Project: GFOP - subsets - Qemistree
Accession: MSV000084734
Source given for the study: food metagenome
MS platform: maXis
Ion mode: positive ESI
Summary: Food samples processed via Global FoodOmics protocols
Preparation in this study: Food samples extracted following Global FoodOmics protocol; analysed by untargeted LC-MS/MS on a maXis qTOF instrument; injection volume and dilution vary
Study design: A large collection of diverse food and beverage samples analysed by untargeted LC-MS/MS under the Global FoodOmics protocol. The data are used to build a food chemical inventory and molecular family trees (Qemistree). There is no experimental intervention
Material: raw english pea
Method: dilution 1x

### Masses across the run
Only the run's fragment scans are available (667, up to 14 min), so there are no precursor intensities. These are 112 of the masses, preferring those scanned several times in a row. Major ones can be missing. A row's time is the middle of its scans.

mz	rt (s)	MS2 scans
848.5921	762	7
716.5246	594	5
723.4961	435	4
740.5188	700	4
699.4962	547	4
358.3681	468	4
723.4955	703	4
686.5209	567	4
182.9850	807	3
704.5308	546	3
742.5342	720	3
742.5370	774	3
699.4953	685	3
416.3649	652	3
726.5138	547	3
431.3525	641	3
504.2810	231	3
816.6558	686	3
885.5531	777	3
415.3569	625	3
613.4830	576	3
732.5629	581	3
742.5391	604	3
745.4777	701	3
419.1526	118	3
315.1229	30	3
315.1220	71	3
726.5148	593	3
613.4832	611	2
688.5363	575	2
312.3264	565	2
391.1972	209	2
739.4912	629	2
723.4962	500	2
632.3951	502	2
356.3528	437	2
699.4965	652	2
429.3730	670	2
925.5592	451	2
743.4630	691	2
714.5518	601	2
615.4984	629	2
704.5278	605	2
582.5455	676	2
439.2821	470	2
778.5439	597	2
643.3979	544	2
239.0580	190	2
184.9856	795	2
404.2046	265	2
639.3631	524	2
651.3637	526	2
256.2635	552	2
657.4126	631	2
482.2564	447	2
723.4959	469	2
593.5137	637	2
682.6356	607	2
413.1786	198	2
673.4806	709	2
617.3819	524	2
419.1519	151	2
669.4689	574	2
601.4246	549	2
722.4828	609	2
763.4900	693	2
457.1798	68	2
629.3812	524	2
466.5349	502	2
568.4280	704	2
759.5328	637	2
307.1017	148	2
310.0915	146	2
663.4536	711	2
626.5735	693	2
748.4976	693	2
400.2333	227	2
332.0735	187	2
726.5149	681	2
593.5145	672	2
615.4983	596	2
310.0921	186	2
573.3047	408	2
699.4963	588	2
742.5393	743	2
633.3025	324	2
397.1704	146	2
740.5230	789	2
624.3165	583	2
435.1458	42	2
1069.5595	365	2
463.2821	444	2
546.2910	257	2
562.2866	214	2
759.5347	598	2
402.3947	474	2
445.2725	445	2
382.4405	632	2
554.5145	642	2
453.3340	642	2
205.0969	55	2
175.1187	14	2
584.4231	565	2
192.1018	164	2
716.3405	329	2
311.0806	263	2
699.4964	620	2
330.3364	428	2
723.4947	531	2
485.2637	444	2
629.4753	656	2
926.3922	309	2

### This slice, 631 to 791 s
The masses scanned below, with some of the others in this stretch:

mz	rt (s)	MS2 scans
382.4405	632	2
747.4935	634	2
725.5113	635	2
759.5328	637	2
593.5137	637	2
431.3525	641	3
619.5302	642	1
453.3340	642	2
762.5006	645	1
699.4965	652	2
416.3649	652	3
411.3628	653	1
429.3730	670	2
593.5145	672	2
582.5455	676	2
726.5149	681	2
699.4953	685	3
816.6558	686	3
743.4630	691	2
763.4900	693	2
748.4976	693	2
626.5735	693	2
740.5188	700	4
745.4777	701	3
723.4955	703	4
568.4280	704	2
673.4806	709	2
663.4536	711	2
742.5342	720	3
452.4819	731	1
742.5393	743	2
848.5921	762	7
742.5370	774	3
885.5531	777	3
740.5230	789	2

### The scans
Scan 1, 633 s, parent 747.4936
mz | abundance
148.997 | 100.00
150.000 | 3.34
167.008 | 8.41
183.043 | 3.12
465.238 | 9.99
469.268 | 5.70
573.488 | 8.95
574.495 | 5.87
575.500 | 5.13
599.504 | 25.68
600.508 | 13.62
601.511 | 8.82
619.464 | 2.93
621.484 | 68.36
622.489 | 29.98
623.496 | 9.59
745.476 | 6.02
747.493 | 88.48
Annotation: [M+Na]+ of C41H73O8P; a weak lead is CCCCCC=CCC=CCCCCCCCC(=O)OCC(COP(=O)(O)OCC)OC(=O)CCCCCCCC=CCC=CCCCCC or something close to it. Class: Glycerophospholipids.
Annotated peaks: m/z 148.997 C2H7NaO4P+; m/z 167.008 C2H9NaO5P+; m/z 465.238 C23H39NaO6P+; m/z 469.268 C23H43NaO6P+; m/z 573.488 C37H65O4+; m/z 575.500 C35H68NaO4+; m/z 599.504 C39H67O4+; m/z 747.493 C41H73NaO8P+ (precursor)

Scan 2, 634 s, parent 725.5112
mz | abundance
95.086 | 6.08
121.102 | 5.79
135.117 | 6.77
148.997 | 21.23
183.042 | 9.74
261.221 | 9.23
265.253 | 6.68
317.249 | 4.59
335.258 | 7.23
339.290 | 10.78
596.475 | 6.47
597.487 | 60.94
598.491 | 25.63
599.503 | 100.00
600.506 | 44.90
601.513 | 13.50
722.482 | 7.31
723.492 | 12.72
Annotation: Ion C41H74O8P+, likely [M+H]+ of C41H73O8P; structure open.
Annotated peaks: m/z 95.086 C7H11+; m/z 121.102 C9H13+; m/z 135.117 C10H15+; m/z 183.042 C5H12O5P+; m/z 261.221 C18H29O+; m/z 265.253 C18H33O+; m/z 317.249 C21H33O2+; m/z 335.258 C21H35O3+; m/z 339.290 C21H39O3+; m/z 599.503 C39H67O4+

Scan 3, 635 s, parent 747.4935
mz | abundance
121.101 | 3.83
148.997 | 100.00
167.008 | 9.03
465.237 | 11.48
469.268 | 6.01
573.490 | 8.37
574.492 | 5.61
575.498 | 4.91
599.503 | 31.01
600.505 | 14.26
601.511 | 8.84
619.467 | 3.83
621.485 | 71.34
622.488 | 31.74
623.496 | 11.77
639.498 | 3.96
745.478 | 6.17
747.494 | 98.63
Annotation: [M+Na]+ of C41H73O8P; a weak lead is CCCCCC=CCC=CCCCCCCCC(=O)OCC(COP(=O)(O)OCC)OC(=O)CCCCCCCC=CCC=CCCCCC or something close to it. Class: Glycerophospholipids.
Annotated peaks: m/z 148.997 C2H7NaO4P+; m/z 167.008 C2H9NaO5P+; m/z 465.237 C23H39NaO6P+; m/z 469.268 C23H43NaO6P+; m/z 573.490 C37H65O4+; m/z 747.494 C41H73NaO8P+ (precursor)

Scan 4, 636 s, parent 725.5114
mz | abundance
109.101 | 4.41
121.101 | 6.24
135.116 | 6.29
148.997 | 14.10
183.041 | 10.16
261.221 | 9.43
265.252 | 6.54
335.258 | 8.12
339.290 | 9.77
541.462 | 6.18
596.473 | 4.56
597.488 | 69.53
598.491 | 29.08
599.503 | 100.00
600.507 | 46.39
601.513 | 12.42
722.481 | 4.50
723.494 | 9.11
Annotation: Ion C41H74O8P+, likely [M+H]+ of C41H73O8P; structure open.
Annotated peaks: m/z 109.101 C8H13+; m/z 121.101 C9H13+; m/z 135.116 C10H15+; m/z 183.041 C5H12O5P+; m/z 261.221 C18H29O+; m/z 265.252 C18H33O+; m/z 335.258 C21H35O3+; m/z 339.290 C21H39O3+; m/z 541.462 C36H61O3+; m/z 599.503 C39H67O4+

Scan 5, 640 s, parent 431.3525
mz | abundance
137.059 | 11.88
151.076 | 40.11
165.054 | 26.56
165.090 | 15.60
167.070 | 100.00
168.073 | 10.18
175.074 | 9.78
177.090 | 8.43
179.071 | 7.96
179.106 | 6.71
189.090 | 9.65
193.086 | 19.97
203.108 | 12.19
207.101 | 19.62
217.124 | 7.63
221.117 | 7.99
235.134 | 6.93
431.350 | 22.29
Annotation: Ion C28H47O3+, likely [M+H]+ of C28H46O3; structure open.
Structure candidates for C28H46O3 [M+H]+, most likely first: 0.11 CC1=C(C)C2=C(CCC(C)(CCCC(C)CCCC(C)CCCC(C)C)O2)C(=O)C1=O; 0.06 CC(=CCC1=C(O)C(C)=C(C)C(=O)C1=O)CCCC(C)CCCC(C)CCCC(C)C; 0.05 Cc1c(O)cc2c(c1C)OC(C)(CCCC(C)CCCC(C)CCCC(C)C)CC2=O; 0.03 Cc1c(O)cc2c(c1C=O)OC(C)(CCCC(C)CCCC(C)CCCC(C)C)CC2; 0.75 something else
Annotated peaks: m/z 137.059 C8H9O2+; m/z 151.076 C9H11O2+; m/z 165.054 C9H9O3+; m/z 165.090 C10H13O2+; m/z 167.070 C9H11O3+; m/z 175.074 C11H11O2+; m/z 177.090 C11H13O2+; m/z 179.071 C10H11O3+; m/z 179.106 C11H15O2+; m/z 189.090 C12H13O2+; m/z 193.086 C11H13O3+; m/z 207.101 C12H15O3+; m/z 221.117 C13H17O3+; m/z 431.350 C28H47O3+ (precursor)

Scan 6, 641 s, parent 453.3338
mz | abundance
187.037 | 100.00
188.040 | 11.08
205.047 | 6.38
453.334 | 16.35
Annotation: Appears at about the same time as scan 5, and together they fit one molecule, C28H46O3, as [M+H]+ there and [M+Na]+ here. So this ion is probably C28H46NaO3+.
Structure candidates for C28H46O3 [M+Na]+, most likely first: 0.11 Cc1c(O)cc2c(c1C=O)OC(C)(CCCC(C)CCCC(C)CCCC(C)C)CC2; 0.10 Cc1cc(O)c(C=O)c2c1OC(C)(CCCC(C)CCCC(C)CCCC(C)C)CC2; 0.06 CC(=O)c1c(O)ccc2c1OC(C)(CCCC(C)CCCC(C)CCCC(C)C)CC2; 0.04 CC(=O)c1cc2c(cc1O)OC(C)(CCCC(C)CCCC(C)CCCC(C)C)CC2; 0.69 something else
Annotated peaks: m/z 187.037 C9H8NaO3+; m/z 453.334 C28H46NaO3+ (precursor)

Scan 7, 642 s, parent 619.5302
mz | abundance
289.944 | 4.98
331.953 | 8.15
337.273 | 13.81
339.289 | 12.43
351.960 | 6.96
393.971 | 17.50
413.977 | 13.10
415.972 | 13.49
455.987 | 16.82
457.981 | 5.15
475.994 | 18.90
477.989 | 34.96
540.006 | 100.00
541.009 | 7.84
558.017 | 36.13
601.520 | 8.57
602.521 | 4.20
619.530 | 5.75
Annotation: Ion formula probably C39H71O5+. Much of the strong signal is not assigned to this ion.

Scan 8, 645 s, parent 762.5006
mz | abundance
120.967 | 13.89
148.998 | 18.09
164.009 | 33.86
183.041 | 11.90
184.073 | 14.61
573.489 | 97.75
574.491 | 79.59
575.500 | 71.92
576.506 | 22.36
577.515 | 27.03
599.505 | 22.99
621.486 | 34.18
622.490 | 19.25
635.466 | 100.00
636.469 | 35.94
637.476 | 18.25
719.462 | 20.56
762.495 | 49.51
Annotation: Ion formula probably C41H74NNaO8P+. This ion alone may not settle the call.
Annotated peaks: m/z 148.998 C2H7NaO4P+; m/z 164.009 C2H8NNaO4P+; m/z 573.489 C37H65O4+; m/z 575.500 C35H68NaO4+; m/z 577.515 C35H70NaO4+; m/z 599.505 C39H67O4+; m/z 719.462 C39H69NaO8P+ loss of C2H5N

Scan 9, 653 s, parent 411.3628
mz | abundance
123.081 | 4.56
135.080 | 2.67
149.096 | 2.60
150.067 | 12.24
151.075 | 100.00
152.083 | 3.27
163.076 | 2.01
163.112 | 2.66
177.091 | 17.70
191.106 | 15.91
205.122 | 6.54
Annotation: Ion formula probably C29H47O+. This ion alone may not settle the call. Much of the strong signal is not assigned to this ion.

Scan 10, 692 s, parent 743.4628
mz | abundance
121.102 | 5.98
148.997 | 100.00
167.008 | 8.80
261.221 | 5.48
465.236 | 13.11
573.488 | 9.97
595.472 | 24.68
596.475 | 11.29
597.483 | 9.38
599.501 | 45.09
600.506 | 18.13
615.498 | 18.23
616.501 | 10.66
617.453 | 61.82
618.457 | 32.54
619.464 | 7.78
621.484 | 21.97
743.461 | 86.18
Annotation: Ion C41H69NaO8P+, likely [M+Na]+ of C41H69O8P; structure open.
Structure candidates for C41H69O8P [M+Na]+, most likely first: 0.50 CCC=CCC=CCC=CCCCCCCCC(=O)OCC(COP(=O)(O)OCC)OC(=O)CCCCCCCC=CCC=CCC=CCC; 0.11 CCC=CCC=CCC=CCCCCCCCCCC(=O)OC(COC(=O)CCCCCC=CCC=CCC=CCC)COP(=O)(O)OCC; 0.39 something else
Annotated peaks: m/z 121.102 C9H13+; m/z 148.997 C2H7NaO4P+; m/z 167.008 C2H9NaO5P+; m/z 261.221 C18H29O+; m/z 597.483 C37H66NaO4+; m/z 621.484 C39H66NaO4+; m/z 743.461 C41H69NaO8P+ (precursor)

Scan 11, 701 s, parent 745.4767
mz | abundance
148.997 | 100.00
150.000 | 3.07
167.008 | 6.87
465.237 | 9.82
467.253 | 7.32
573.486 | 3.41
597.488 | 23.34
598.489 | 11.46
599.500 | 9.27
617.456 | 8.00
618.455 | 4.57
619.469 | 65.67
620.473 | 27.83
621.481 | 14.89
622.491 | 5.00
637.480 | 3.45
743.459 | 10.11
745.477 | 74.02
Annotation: Ion C41H71NaO8P+, likely [M+Na]+ of C41H71O8P; structure open.
Annotated peaks: m/z 148.997 C2H7NaO4P+; m/z 167.008 C2H9NaO5P+; m/z 465.237 C23H39NaO6P+; m/z 467.253 C23H41NaO6P+; m/z 599.500 C37H68NaO4+; m/z 745.477 C41H71NaO8P+ (precursor)

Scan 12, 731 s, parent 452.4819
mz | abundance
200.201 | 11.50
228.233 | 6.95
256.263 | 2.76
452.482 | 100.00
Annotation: Ion C30H62NO+, likely [M+H]+ of C30H61NO; structure open. Class: Fatty Acyls.
Structure candidates for C30H61NO [M+H]+, most likely first: 0.46 N-octadecyldodecanamide, CCCCCCCCCCCCCCCCCCNC(=O)CCCCCCCCCCC; 0.03 2-decyl-3-methylnonadecanamide, CCCCCCCCCCCCCCCCC(C)C(CCCCCCCCCC)C(N)=O; 0.03 N-hexadecyltetradecanamide, CCCCCCCCCCCCCCCCNC(=O)CCCCCCCCCCCCC; 0.48 something else
Annotated peaks: m/z 200.201 C12H26NO+; m/z 228.233 C14H30NO+; m/z 256.263 C16H34NO+; m/z 452.482 C30H62NO+ (precursor)

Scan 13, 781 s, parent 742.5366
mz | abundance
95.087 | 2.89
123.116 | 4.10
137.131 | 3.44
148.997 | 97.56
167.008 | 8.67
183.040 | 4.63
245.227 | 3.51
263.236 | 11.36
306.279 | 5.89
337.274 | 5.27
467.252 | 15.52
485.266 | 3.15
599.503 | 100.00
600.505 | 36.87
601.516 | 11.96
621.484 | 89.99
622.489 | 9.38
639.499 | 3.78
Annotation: The ion is C41H77NO8P+.
Annotated peaks: m/z 263.236 C18H31O+; m/z 306.279 C20H36NO+; m/z 337.274 C21H37O3+; m/z 599.503 C39H67O4+; m/z 621.484 C34H70O7P+

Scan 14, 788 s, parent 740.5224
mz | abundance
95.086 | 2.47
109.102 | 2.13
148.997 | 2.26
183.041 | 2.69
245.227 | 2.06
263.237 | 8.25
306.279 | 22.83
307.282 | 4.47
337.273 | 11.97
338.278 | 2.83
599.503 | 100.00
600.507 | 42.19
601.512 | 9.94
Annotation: Lipid: PE 36:4 (C41H74NO8P, [M+H]+).
Annotated peaks: m/z 263.237 C18H31O+; m/z 306.279 C20H36NO+; m/z 337.273 C21H37O3+; m/z 599.503 C39H67O4+

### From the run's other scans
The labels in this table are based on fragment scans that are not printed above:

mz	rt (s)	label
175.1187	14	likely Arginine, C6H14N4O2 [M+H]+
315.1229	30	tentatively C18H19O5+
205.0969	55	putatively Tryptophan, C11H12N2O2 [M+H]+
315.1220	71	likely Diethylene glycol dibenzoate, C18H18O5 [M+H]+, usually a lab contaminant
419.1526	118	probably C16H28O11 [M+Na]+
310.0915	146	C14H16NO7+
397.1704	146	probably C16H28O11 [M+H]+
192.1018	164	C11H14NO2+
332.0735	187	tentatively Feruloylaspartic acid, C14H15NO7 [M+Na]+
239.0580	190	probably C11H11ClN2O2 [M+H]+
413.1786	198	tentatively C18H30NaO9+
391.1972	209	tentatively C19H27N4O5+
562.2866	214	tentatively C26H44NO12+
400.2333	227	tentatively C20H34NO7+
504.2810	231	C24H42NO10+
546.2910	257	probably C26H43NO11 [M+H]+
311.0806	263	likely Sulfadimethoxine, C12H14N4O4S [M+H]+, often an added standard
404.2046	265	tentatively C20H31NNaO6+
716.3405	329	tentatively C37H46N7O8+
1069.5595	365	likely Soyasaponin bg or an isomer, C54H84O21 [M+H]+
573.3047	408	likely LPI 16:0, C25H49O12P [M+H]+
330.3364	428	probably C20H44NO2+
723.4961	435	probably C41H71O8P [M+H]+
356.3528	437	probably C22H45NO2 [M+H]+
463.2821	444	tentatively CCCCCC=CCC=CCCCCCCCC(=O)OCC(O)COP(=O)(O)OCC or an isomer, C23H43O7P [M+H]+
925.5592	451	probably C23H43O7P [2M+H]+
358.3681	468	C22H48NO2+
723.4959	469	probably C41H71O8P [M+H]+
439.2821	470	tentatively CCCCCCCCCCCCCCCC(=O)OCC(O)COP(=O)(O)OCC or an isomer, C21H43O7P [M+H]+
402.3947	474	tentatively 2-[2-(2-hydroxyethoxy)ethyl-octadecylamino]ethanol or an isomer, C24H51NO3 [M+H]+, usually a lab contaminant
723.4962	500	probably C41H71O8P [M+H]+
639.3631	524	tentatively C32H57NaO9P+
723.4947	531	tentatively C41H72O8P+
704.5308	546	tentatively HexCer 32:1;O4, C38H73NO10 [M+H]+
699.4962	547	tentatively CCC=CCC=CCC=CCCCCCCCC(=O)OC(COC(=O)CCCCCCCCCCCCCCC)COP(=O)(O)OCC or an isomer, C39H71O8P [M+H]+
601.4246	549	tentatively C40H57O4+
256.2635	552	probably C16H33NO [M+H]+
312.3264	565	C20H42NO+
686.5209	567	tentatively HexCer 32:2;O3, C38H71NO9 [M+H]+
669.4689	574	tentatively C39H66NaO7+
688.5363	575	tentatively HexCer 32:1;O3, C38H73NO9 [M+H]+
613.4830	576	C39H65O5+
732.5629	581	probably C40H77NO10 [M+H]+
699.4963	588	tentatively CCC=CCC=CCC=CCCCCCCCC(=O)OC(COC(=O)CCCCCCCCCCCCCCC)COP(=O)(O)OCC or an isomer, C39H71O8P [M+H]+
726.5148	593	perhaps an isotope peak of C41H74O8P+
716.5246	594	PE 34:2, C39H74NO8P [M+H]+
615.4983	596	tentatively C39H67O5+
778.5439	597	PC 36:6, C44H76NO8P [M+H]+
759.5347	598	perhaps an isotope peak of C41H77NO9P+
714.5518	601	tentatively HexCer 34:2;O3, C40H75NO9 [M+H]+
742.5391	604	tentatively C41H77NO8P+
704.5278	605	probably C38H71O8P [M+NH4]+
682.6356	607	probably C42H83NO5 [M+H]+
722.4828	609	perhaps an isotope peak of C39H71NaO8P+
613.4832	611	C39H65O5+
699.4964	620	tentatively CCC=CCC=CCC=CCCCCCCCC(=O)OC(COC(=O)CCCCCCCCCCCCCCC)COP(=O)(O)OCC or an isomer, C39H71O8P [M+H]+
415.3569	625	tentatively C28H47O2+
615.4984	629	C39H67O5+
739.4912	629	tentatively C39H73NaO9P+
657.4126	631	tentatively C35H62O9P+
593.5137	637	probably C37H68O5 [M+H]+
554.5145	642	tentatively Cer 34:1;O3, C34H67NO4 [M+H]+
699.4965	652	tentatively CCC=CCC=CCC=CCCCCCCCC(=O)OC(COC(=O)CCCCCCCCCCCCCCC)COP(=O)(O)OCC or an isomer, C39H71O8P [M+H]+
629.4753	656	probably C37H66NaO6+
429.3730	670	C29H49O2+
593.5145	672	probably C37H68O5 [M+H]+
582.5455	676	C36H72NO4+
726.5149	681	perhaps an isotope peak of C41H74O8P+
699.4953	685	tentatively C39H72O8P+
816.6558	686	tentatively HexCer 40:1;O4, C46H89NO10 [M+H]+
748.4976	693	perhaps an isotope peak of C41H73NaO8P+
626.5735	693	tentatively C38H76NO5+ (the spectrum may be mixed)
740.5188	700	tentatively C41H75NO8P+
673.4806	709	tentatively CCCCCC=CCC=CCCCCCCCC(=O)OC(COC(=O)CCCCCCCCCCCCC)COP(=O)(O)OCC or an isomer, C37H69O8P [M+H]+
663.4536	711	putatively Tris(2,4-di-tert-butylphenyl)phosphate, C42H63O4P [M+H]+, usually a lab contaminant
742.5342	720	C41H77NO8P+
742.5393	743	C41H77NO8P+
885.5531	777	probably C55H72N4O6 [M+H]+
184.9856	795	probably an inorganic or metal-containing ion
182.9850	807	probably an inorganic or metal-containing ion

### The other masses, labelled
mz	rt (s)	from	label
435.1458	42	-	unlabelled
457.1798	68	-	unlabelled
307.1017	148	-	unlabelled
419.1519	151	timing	probably [M+Na]+ of the molecule that gives 397.1704 (C16H28O11)
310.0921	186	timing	probably [M+H]+ of the molecule that gives 332.0735 (tentatively Feruloylaspartic acid)
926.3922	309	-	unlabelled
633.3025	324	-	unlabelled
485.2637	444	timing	probably [M+Na]+ of the molecule that gives 463.2821 (tentatively CCCCCC=CCC=CCCCCCCCC(=O)OCC(O)COP(=O)(O)OCC or an isomer)
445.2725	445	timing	probably [M+H-H2O]+ of the molecule that gives 463.2821 (tentatively CCCCCC=CCC=CCCCCCCCC(=O)OCC(O)COP(=O)(O)OCC or an isomer)
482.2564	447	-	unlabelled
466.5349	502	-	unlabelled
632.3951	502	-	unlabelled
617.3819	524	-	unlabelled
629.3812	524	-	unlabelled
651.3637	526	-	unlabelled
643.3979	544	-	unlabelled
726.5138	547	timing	probably [M+Na]+ of the molecule that gives 704.5308 (tentatively HexCer 32:1;O4)
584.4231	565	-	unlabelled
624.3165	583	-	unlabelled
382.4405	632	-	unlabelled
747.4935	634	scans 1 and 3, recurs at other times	tentatively CCCCCC=CCC=CCCCCCCCC(=O)OCC(COP(=O)(O)OCC)OC(=O)CCCCCCCC=CCC=CCCCCC or an isomer, C41H73O8P [M+Na]+ (perhaps background, or a peak's tail)
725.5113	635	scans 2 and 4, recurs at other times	probably C41H73O8P [M+H]+ (perhaps background, or a peak's tail)
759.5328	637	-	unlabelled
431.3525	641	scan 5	probably C28H46O3 [M+H]+
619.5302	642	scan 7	tentatively C39H71O5+ (the spectrum may be mixed)
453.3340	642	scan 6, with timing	probably [M+Na]+ of the molecule that gives 431.3525 (C28H46O3)
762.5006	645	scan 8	tentatively C41H74NNaO8P+
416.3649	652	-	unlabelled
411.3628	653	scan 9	tentatively C29H47O+ (the spectrum may be mixed)
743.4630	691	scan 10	probably C41H69O8P [M+Na]+
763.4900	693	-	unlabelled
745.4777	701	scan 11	probably C41H71O8P [M+Na]+
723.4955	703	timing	probably [M+H]+ of the molecule that gives 745.4777 (C41H71O8P)
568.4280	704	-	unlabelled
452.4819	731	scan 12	probably C30H61NO [M+H]+
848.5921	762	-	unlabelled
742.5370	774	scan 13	C41H77NO8P+
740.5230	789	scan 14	PE 36:4, C41H74NO8P [M+H]+

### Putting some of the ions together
- At 146 s, 2 masses probably come from one molecule, C16H28O11: 397.1704 [M+H]+ and 419.1519 [M+Na]+.
- At 187 s, 2 masses probably come from one molecule, tentatively Feruloylaspartic acid (C14H15NO7): 332.0735 [M+Na]+ and 310.0921 [M+H]+.
- At 444 s, 3 masses probably come from one molecule, tentatively CCCCCC=CCC=CCCCCCCCC(=O)OCC(O)COP(=O)(O)OCC or an isomer (C23H43O7P): 463.2821 [M+H]+, 485.2637 [M+Na]+ and 445.2725 [M+H-H2O]+.
- At 546 s, 2 masses probably come from one molecule, tentatively HexCer 32:1;O4 (C38H73NO10): 704.5308 [M+H]+ and 726.5138 [M+Na]+.
- At 641 s, 2 masses probably come from one molecule, C28H46O3: 431.3525 [M+H]+ and 453.3340 [M+Na]+.
- At 701 s, 2 masses probably come from one molecule, C41H71O8P: 745.4777 [M+Na]+ and 723.4955 [M+H]+.